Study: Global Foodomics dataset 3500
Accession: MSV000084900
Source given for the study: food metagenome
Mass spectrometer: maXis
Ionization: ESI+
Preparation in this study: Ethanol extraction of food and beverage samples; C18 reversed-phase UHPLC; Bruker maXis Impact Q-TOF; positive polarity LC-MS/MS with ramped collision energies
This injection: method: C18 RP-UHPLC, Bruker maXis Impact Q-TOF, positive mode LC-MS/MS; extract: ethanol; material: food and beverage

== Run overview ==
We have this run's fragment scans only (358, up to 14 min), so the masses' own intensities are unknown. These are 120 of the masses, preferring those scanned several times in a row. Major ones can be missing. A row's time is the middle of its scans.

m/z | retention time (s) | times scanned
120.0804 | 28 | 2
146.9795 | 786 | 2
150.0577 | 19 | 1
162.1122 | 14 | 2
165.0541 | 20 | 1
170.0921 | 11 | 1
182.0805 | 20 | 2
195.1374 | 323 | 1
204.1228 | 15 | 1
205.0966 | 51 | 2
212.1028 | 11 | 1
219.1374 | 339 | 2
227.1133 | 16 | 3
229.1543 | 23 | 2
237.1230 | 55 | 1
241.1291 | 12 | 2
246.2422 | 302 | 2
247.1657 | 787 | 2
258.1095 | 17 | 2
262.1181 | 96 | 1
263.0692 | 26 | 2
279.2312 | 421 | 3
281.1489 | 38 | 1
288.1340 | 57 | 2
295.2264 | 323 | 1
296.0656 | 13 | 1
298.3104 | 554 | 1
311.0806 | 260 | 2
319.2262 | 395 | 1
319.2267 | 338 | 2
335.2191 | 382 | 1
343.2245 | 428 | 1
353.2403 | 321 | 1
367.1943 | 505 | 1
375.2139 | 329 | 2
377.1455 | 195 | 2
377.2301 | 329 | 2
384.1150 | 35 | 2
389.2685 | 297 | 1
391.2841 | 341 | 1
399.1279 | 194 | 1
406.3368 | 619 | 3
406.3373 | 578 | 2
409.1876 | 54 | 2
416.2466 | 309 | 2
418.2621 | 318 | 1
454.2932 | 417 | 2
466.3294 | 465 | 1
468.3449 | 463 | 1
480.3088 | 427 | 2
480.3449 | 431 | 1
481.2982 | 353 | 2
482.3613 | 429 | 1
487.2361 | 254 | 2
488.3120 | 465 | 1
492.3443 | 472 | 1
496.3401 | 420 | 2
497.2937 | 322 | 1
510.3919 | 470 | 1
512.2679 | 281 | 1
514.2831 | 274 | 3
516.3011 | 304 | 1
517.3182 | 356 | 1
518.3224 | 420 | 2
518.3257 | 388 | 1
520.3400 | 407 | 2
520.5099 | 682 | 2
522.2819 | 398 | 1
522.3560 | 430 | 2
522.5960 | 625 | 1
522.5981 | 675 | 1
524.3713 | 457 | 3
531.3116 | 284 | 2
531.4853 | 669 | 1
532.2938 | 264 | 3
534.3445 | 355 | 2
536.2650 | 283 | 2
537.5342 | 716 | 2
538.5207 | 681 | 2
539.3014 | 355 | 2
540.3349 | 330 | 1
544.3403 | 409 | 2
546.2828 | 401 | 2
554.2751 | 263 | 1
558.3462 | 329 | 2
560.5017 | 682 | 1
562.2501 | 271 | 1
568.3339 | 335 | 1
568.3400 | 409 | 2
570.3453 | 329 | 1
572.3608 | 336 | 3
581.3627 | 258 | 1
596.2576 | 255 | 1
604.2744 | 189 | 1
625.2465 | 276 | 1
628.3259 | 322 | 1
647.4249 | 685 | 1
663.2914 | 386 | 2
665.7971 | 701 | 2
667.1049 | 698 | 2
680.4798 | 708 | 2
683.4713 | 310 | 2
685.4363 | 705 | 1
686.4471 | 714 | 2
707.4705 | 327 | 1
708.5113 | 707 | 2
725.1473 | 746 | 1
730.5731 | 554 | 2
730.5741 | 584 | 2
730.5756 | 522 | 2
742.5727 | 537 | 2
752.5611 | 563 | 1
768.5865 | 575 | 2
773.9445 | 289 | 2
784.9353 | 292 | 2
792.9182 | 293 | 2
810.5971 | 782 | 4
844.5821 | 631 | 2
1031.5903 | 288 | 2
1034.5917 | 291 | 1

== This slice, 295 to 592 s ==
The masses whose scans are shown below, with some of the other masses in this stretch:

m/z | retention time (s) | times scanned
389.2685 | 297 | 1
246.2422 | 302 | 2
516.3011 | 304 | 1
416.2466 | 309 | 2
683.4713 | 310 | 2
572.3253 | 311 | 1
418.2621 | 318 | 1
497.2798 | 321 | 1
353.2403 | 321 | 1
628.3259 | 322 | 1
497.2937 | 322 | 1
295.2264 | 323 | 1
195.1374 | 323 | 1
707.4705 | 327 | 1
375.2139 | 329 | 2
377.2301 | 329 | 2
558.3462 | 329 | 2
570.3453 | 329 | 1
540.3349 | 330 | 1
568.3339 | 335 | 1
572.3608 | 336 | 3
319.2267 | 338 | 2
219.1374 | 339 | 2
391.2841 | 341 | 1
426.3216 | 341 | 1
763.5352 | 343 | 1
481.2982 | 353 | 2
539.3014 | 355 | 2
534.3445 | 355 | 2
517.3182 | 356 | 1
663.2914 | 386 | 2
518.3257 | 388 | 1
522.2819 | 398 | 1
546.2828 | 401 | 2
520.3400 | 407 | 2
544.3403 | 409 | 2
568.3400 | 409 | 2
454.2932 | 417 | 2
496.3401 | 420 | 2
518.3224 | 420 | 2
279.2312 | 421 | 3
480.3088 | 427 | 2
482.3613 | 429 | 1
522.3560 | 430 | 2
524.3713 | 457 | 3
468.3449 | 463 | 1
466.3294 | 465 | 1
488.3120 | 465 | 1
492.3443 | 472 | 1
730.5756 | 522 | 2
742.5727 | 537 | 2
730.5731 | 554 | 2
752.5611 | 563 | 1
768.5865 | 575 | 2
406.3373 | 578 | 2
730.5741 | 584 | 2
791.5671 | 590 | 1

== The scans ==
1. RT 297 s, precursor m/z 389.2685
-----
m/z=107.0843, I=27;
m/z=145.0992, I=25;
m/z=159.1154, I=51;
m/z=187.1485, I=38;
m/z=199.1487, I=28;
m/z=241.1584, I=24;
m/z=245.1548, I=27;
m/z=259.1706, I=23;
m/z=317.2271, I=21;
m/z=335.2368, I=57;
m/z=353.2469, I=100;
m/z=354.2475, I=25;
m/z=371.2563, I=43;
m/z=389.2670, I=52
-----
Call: Composition C24H37O4+; not identified further. Likely class: Steroids and steroid derivatives.
Fragment ions: 389.2670: C24H37O4+ precursor; 371.2563: C24H35O3+ (loss of H2O); 353.2469: C24H33O2+ (loss of 2 H2O); 335.2368: C24H31O+ (loss of 3 H2O); 317.2271: C24H29+; 245.1548: C16H21O2+; 241.1584: C17H21O+; 199.1487: C15H19+; 187.1485: C14H19+; 159.1154: C12H15+; 107.0843: C8H11+

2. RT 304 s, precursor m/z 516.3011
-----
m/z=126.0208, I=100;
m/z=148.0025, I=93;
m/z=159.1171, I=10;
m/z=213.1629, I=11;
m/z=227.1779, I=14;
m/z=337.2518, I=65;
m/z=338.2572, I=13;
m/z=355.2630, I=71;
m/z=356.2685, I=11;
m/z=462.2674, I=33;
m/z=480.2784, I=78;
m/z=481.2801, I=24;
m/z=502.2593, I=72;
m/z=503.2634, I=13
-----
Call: Likely taurohyocholic acid, CC(CCC(=O)NCCS(=O)(=O)O)C1CCC2C3C(O)C(O)C4CC(O)CCC4(C)C3CCC12C or a close isomer (C26H45NO7S, [M+H]+). Likely class: Steroids and steroid derivatives.
Fragment ions: 480.2784: C26H42NO5S+ (loss of 2 H2O); 462.2674: C26H40NO4S+ (loss of 3 H2O); 355.2630: C24H35O2+; 337.2518: C24H33O+; 227.1779: C17H23+; 213.1629: C16H21+; 159.1171: C12H15+; 126.0208: C2H8NO3S+
Chance of each structure for C26H45NO7S [M+H]+: 10% taurohyocholic acid, CC(CCC(=O)NCCS(=O)(=O)O)C1CCC2C3C(O)C(O)C4CC(O)CCC4(C)C3CCC12C; 4% CC(CCC(=O)NCCS(=O)(=O)O)C1CCC2C3(O)CCC4CC(O)CCC4(C)C3CC(O)C12C; 86% something else

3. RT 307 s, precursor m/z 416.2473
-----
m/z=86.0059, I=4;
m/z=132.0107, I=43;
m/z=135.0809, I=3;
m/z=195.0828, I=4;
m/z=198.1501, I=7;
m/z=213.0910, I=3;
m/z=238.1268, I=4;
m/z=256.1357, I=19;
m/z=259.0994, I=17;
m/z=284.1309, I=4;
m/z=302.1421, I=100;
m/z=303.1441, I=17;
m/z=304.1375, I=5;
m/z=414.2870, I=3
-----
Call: Ion formula probably C21H38NO5S+. A better scan would help confirm this.
Fragment ions: 302.1421: C14H24NO4S+; 284.1309: C14H22NO3S+; 259.0994: C12H19O4S+; 256.1357: C13H22NO2S+; 195.0828: C11H15OS+; 132.0107: C4H6NO2S+; 86.0059: C3H4NS+

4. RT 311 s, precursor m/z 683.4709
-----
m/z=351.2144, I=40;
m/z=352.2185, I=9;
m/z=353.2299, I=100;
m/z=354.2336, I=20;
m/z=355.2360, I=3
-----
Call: Ion formula probably C36H68NaO10+.

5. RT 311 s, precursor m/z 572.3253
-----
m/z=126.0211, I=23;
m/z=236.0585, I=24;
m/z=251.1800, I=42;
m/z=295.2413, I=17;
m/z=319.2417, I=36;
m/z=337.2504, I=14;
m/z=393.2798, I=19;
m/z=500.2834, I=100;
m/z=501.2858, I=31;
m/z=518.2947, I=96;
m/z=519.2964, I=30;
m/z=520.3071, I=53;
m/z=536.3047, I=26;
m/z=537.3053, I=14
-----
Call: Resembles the [M+H]+ spectrum of a known compound (CC(CCC(O)C(C)C(=O)NCCS(=O)(=O)O)C1CCC2C3C(O)CC4CC(O)CCC4(C)C3CC(O)C12C, m/z 574.3408); the precursor differs by -H2. That gives C29H49NO8S ([M+H]+). Likely change: two fewer hydrogens (one more ring or double bond). Treat the relationship as a lead only.
Fragment ions: 536.3047: C29H46NO6S+ (loss of 2 H2O); 518.2947: C29H44NO5S+ (loss of 3 H2O); 500.2834: C29H42NO4S+; 295.2413: C22H31+; 251.1800: C19H23+; 236.0585: C8H14NO5S+; 126.0211: C2H8NO3S+

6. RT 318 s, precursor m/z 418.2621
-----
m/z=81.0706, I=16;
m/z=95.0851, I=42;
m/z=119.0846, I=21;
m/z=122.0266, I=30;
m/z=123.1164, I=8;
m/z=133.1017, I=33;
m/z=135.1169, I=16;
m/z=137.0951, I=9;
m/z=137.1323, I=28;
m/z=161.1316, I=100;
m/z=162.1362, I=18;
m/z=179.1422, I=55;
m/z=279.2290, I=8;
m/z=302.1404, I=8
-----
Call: Ion C21H40NO5S+, likely [M+H]+ of C21H39NO5S; structure open.
Fragment ions: 302.1404: C14H24NO4S+; 179.1422: C12H19O+; 161.1316: C12H17+; 137.1323: C10H17+; 137.0951: C9H13O+; 135.1169: C10H15+; 133.1017: C10H13+; 123.1164: C9H15+; 122.0266: C3H8NO2S+; 119.0846: C9H11+; 95.0851: C7H11+; 81.0706: C6H9+

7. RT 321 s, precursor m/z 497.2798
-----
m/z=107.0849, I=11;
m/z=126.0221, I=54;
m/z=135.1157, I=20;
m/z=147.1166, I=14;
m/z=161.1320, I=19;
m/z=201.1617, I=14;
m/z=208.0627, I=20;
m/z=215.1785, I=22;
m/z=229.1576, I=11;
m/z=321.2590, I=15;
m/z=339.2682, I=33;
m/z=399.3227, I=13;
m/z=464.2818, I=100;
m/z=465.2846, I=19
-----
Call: Low-mass fragments fit 161.1320 C12H17+, 147.1166 C11H15+, 107.0849 C8H11+.

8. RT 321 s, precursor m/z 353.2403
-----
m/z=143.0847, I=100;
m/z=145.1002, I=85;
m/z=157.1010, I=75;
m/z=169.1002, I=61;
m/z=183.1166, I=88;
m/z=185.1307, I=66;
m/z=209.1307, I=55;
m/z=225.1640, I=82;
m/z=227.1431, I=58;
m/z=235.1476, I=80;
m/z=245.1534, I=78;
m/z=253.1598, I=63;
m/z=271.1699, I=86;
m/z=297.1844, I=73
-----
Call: Low-mass fragments fit 145.1002 C11H13+, 143.0847 C11H11+.

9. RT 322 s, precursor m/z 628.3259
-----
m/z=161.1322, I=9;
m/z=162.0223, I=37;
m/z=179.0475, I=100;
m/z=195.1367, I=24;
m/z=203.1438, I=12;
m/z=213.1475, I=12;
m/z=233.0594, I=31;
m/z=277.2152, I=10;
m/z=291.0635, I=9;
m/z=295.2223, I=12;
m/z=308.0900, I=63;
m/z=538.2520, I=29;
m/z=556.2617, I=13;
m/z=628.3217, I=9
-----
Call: Ion C30H50N3O9S+, likely [M+H]+ of C30H49N3O9S; structure open. Likely class: Carboxylic acids and derivatives.
Fragment ions: 628.3217: C30H50N3O9S+ precursor; 556.2617: C30H40N2O6S+•; 538.2520: C30H38N2O5S+•; 295.2223: C13H31N2O5+; 277.2152: C18H29O2+; 213.1475: C12H21O3+; 203.1438: C14H19O+; 195.1367: C12H19O2+; 162.0223: C5H8NO3S+; 161.1322: C12H17+
Chance of each structure for C30H49N3O9S [M+H]+: 23% Leukotriene C3, CCCCCCCCC=CC=CC=CC(SCC(NC(=O)CCC(N)C(=O)O)C(=O)NCC(=O)O)C(O)CCCC(=O)O; 77% something else

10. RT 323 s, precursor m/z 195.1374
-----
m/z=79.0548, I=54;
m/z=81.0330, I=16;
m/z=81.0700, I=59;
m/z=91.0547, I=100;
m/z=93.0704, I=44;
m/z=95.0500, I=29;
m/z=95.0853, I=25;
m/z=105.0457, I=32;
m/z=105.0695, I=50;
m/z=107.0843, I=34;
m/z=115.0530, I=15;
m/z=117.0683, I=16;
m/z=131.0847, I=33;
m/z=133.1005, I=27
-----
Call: Composition C12H19O2+; not identified further.
Fragment ions: 133.1005: C10H13+ (loss of C2H6O2); 131.0847: C10H11+; 115.0530: C9H7+; 107.0843: C8H11+ (loss of C4H8O2); 105.0695: C8H9+ (loss of C4H10O2); 95.0853: C7H11+; 95.0500: C6H7O+; 93.0704: C7H9+; 91.0547: C7H7+; 81.0700: C6H9+; 81.0330: C5H5O+; 79.0548: C6H7+

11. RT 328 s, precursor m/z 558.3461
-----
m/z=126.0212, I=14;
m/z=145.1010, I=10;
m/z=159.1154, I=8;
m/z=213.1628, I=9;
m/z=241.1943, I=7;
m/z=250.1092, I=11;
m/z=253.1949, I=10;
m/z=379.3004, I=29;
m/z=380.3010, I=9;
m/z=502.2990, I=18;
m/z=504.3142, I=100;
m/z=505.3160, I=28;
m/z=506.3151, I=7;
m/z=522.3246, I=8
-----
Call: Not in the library, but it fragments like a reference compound (CC(CCC(O)C(C)C(=O)NCCS(=O)(=O)O)C1CCC2C3C(O)CC4CC(O)CCC4(C)C3CC(O)C12C) offset by -15.9949 = -O. Formula C29H51NO7S, [M+H]+. Reads as one oxygen fewer (a deoxy form). The formula is firmer than the structure.
Fragment ions: 522.3246: C29H48NO5S+ (loss of 2 H2O); 506.3151: C25H48NO7S+ (loss of C4H4); 504.3142: C29H46NO4S+ (loss of 3 H2O); 253.1949: C19H25+; 250.1092: C10H20NO4S+; 241.1943: C18H25+; 213.1628: C16H21+; 159.1154: C12H15+; 145.1010: C11H13+; 126.0212: C2H8NO3S+

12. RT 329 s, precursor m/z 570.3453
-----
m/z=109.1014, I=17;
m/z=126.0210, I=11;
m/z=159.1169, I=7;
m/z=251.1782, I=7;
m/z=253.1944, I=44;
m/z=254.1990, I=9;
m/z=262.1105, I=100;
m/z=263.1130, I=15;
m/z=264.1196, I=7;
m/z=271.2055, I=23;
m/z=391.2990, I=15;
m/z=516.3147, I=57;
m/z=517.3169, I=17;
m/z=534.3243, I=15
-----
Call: Ion C30H52NO7S+, likely [M+H]+ of C30H51NO7S; structure open. Likely class: Steroids and steroid derivatives.
Fragment ions: 534.3243: C30H48NO5S+ (loss of 2 H2O); 516.3147: C30H46NO4S+ (loss of 3 H2O); 391.2990: C28H39O+; 271.2055: C19H27O+; 262.1105: C11H20NO4S+; 253.1944: C19H25+; 251.1782: C19H23+; 159.1169: C12H15+; 126.0210: C2H8NO3S+; 109.1014: C8H13+

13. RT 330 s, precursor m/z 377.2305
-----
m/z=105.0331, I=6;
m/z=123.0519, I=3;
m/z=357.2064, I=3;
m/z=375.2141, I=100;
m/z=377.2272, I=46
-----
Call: Ion formula probably C20H34NaO5+.

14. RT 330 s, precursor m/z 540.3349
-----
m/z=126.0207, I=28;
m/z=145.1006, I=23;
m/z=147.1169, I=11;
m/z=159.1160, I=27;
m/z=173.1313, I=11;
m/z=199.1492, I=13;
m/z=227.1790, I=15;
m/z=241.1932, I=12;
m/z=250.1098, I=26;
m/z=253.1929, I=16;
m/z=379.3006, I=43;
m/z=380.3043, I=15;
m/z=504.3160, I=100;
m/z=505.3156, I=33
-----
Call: Appears at about the same time as scan 11, and the two masses fit one molecule, C29H51NO7S, as [M+H]+ there and [M+H-H2O]+ here. That would make the ion C29H50NO6S+.
Fragment ions: 504.3160: C29H46NO4S+ (loss of 2 H2O); 253.1929: C19H25+; 250.1098: C10H20NO4S+; 241.1932: C18H25+; 227.1790: C17H23+; 173.1313: C13H17+; 159.1160: C12H15+; 147.1169: C11H15+; 145.1006: C11H13+; 126.0207: C2H8NO3S+
Chance of each structure for C29H51NO7S [M+H-H2O]+: 26% CC(CCCC(C)C1CCC2C3C(O)CC4CC(O)CCC4(C)C3CC(O)C12C)C(=O)NCCS(=O)(=O)O; 74% something else

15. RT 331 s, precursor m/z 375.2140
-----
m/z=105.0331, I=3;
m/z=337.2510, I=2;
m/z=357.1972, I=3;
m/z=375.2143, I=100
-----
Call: Ion C20H32NaO5+, likely [M+Na]+ of C20H32O5; structure open.

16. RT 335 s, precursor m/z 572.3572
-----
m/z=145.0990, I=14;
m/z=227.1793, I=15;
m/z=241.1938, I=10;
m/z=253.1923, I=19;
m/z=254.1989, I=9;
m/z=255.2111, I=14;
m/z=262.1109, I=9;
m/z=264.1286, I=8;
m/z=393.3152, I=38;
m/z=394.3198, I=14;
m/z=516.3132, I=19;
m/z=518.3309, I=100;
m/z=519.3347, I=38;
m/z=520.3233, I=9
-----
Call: Ion C30H54NO7S+, likely [M+H]+ of C30H53NO7S; structure open. Likely class: Steroids and steroid derivatives.
Fragment ions: 518.3309: C30H48NO4S+ (loss of 3 H2O); 262.1109: C11H20NO4S+; 255.2111: C19H27+; 241.1938: C18H25+; 227.1793: C17H23+
Chance of each structure for C30H53NO7S [M+H]+: 11% CC(CCC(C)C1CCC2C3C(O)CC4CC(O)CCC4(C)C3CC(O)C12C)C(C)C(=O)NCCS(=O)(=O)O (in silico); 3% CC(C)C(CCC(C)C1CCC2C3C(O)CC4CC(O)CCC4(C)C3CC(O)C12C)C(=O)NCCS(=O)(=O)O (in silico); 86% something else

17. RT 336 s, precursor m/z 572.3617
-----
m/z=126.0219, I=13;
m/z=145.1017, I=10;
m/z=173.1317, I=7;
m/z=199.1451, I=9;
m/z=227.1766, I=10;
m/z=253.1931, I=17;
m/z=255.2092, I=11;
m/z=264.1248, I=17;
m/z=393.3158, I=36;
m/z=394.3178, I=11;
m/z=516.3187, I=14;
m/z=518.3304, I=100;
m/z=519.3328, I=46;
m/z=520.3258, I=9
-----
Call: Ion C30H54NO7S+, likely [M+H]+ of C30H53NO7S; structure open. Likely class: Steroids and steroid derivatives.
Fragment ions: 520.3258: C26H50NO7S+ (loss of C4H4); 518.3304: C30H48NO4S+ (loss of 3 H2O); 264.1248: C11H22NO4S+; 255.2092: C19H27+; 253.1931: C19H25+; 173.1317: C13H17+; 145.1017: C11H13+; 126.0219: C2H8NO3S+
Chance of each structure for C30H53NO7S [M+H]+: 11% CC(CCC(C)C1CCC2C3C(O)CC4CC(O)CCC4(C)C3CC(O)C12C)C(C)C(=O)NCCS(=O)(=O)O (in silico); 3% CC(C)C(CCC(C)C1CCC2C3C(O)CC4CC(O)CCC4(C)C3CC(O)C12C)C(=O)NCCS(=O)(=O)O (in silico); 86% something else

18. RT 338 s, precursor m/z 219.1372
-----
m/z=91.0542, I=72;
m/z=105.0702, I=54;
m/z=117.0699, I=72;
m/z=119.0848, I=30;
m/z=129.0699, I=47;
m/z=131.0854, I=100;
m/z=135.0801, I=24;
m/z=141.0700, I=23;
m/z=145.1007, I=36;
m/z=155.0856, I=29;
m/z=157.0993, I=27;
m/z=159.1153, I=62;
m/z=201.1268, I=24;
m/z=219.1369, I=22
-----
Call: Composition C14H19O2+; not identified further.
Fragment ions: 219.1369: C14H19O2+ precursor; 201.1268: C14H17O+ (loss of H2O); 155.0856: C12H11+; 145.1007: C11H13+ (loss of C3H6O2); 141.0700: C11H9+; 135.0801: C9H11O+ (loss of C5H8O); 131.0854: C10H11+ (loss of C4H8O2); 129.0699: C10H9+ (loss of C4H10O2); 119.0848: C9H11+; 117.0699: C9H9+; 105.0702: C8H9+; 91.0542: C7H7+

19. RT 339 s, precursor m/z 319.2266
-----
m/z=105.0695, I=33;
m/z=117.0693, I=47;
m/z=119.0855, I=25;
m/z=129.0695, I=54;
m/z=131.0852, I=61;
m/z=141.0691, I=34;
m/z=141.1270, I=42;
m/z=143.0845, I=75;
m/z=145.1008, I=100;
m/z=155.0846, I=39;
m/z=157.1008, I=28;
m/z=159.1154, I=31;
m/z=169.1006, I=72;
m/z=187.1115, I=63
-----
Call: Composition C20H31O3+; not identified further.
Fragment ions: 187.1115: C13H15O+; 169.1006: C13H13+; 159.1154: C12H15+; 157.1008: C12H13+; 155.0846: C12H11+; 145.1008: C11H13+; 143.0845: C11H11+; 141.1270: C9H17O+; 141.0691: C11H9+; 131.0852: C10H11+; 129.0695: C10H9+; 119.0855: C9H11+; 117.0693: C9H9+; 105.0695: C8H9+

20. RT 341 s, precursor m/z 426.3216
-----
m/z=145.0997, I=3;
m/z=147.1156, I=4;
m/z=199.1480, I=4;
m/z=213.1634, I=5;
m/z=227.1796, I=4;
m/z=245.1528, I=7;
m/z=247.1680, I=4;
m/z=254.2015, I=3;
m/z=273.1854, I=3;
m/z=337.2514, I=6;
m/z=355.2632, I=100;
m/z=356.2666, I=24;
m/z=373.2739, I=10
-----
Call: C24H40O5, [M+NH4]+: cholic acid or an isomer (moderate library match). CC(CCC(=O)O)C1CCC2C3C(O)CC4CC(O)CCC4(C)C3CC(O)C12C. (Lipids and lipid-like molecules / Steroids and steroid derivatives).
Fragment ions: 373.2739: C24H37O3+ (loss of 2 H2O + NH3); 355.2632: C24H35O2+; 337.2514: C24H33O+; 227.1796: C17H23+; 213.1634: C16H21+; 199.1480: C15H19+; 147.1156: C11H15+

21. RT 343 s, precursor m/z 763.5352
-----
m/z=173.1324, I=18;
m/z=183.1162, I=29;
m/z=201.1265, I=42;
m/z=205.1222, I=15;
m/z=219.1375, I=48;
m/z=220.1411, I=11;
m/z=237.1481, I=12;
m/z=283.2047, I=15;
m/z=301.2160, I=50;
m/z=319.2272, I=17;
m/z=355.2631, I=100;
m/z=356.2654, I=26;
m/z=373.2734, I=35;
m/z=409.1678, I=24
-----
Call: Low-mass fragments fit 173.1324 C13H17+.

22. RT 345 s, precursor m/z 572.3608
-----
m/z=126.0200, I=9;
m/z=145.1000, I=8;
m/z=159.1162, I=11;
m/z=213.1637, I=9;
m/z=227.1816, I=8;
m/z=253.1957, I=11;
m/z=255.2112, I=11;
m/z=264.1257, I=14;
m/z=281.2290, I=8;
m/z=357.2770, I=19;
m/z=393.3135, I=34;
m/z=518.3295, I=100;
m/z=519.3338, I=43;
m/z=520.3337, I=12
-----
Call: Ion C30H54NO7S+, likely [M+H]+ of C30H53NO7S; structure open. Likely class: Steroids and steroid derivatives. A better scan would help confirm this.
Fragment ions: 518.3295: C30H48NO4S+ (loss of 3 H2O); 393.3135: C28H41O+; 357.2770: C24H37O2+; 281.2290: C18H33S+; 264.1257: C11H22NO4S+; 255.2112: C19H27+; 253.1957: C19H25+; 227.1816: C14H27S+; 213.1637: C16H21+; 159.1162: C12H15+; 145.1000: C11H13+
Chance of each structure for C30H53NO7S [M+H]+: 9% CC(CCC(C)C1CCC2C3C(O)CC4CC(O)CCC4(C)C3CC(O)C12C)C(C)C(=O)NCCS(=O)(=O)O (in silico); 3% CC(C)C(CCC(C)C1CCC2C3C(O)CC4CC(O)CCC4(C)C3CC(O)C12C)C(=O)NCCS(=O)(=O)O (in silico); 88% something else

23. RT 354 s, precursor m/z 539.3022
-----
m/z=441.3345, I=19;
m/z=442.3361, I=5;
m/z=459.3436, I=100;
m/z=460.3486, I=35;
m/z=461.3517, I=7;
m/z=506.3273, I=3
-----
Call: Ion C27H48NaO7S+, likely [M+Na]+ of C27H48O7S; structure open. Likely class: Steroids and steroid derivatives.
Fragment ions: 459.3436: C27H48NaO4+ (loss of SO3); 441.3345: C27H46NaO3+ (loss of H2O4S)

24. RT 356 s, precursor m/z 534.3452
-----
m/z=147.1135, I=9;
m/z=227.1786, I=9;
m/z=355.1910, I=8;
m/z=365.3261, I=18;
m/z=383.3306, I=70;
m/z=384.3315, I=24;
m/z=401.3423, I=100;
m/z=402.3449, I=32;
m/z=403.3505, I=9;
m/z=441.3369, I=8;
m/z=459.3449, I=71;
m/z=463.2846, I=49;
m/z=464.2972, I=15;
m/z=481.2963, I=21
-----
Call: Appears at about the same time as scan 23, and the two masses fit one molecule, C27H48O7S, as [M+Na]+ there and [M+NH4]+ here. That would make the ion C27H52NO7S+.
Fragment ions: 481.2963: C27H45O5S+ (loss of 2 H2O + NH3); 464.2972: C27H44O4S+•; 463.2846: C27H43O4S+; 441.3369: C26H49O3S+ (loss of CH3NO4); 401.3423: C24H49O2S+; 227.1786: C17H23+

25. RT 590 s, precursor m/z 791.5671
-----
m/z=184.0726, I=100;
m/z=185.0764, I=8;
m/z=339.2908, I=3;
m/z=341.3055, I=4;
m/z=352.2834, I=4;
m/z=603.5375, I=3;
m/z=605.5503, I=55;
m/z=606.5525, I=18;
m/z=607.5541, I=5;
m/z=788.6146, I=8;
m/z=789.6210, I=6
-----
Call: Ion formula probably C45H80N2O7P+. This ion alone may not settle the call.
Fragment ions: 184.0726: C5H15NO4P+

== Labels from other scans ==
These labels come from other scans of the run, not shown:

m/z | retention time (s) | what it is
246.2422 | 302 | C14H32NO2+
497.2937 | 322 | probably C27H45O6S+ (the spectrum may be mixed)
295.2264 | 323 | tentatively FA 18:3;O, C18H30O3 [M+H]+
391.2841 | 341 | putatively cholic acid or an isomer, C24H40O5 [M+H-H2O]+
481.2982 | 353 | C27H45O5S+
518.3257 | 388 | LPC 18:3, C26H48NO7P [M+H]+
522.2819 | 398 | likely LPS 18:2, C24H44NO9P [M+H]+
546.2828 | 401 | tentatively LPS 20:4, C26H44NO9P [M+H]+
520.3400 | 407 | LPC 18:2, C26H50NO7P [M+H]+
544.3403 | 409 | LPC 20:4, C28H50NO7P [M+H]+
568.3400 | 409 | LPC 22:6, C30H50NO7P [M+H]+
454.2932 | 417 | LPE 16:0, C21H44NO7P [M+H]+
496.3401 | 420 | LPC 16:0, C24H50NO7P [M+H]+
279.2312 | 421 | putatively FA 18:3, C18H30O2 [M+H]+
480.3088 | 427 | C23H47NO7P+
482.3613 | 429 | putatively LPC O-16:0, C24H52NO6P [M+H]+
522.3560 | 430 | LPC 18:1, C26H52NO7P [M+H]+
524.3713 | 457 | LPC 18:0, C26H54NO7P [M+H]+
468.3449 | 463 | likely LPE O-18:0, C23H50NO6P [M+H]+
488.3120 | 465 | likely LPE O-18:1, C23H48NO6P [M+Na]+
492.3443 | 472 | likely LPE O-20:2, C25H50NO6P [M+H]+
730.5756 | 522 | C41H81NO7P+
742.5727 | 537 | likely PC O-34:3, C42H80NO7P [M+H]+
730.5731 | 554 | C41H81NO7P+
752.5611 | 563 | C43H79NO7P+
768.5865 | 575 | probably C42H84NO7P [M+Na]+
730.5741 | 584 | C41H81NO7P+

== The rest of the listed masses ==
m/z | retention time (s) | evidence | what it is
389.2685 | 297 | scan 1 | C24H37O4+
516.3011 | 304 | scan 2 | likely taurohyocholic acid or an isomer, C26H45NO7S [M+H]+
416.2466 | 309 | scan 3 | tentatively C21H38NO5S+
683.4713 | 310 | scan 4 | tentatively C36H68NaO10+
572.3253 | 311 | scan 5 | probably C29H49NO8S [M+H]+
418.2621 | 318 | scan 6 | probably C21H39NO5S [M+H]+
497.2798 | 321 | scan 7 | unknown
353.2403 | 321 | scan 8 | unknown
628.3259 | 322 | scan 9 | probably C30H49N3O9S [M+H]+
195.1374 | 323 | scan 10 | C12H19O2+
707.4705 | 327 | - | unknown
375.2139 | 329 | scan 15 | probably C20H32O5 [M+Na]+
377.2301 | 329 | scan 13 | tentatively C20H34NaO5+
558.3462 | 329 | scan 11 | probably C29H51NO7S [M+H]+
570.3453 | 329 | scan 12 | probably C30H51NO7S [M+H]+
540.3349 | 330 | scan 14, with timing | probably [M+H-H2O]+ of the molecule that gives 558.3462 (C29H51NO7S)
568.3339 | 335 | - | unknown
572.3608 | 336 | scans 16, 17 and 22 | probably C30H53NO7S [M+H]+
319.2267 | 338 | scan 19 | C20H31O3+
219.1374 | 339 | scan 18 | C14H19O2+
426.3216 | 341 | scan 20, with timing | probably [M+NH4]+ of the molecule that gives 391.2841 (putatively cholic acid or an isomer)
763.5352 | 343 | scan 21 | unknown
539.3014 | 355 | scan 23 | probably C27H48O7S [M+Na]+
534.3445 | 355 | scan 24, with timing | probably [M+NH4]+ of the molecule that gives 539.3014 (C27H48O7S)
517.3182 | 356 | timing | probably [M+H]+ of the molecule that gives 539.3014 (C27H48O7S)
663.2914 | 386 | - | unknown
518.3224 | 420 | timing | probably [M+Na]+ of the molecule that gives 496.3401 (LPC 16:0)
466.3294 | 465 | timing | probably [M+H]+ of the molecule that gives 488.3120 (likely LPE O-18:1)
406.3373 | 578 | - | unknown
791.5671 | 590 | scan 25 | tentatively C45H80N2O7P+

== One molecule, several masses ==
- At 329 s, 2 masses probably come from one molecule, C29H51NO7S: 558.3462 [M+H]+ and 540.3349 [M+H-H2O]+.
- At 341 s, 2 masses probably come from one molecule, putatively cholic acid or an isomer (C24H40O5): 391.2841 [M+H-H2O]+ and 426.3216 [M+NH4]+.
- At 355 s, 3 masses probably come from one molecule, C27H48O7S: 539.3014 [M+Na]+, 517.3182 [M+H]+ and 534.3445 [M+NH4]+.
- At 420 s, 2 masses probably come from one molecule, LPC 16:0 (C24H50NO7P): 496.3401 [M+H]+ and 518.3224 [M+Na]+.
- At 465 s, 2 masses probably come from one molecule, likely LPE O-18:1 (C23H48NO6P): 488.3120 [M+Na]+ and 466.3294 [M+H]+.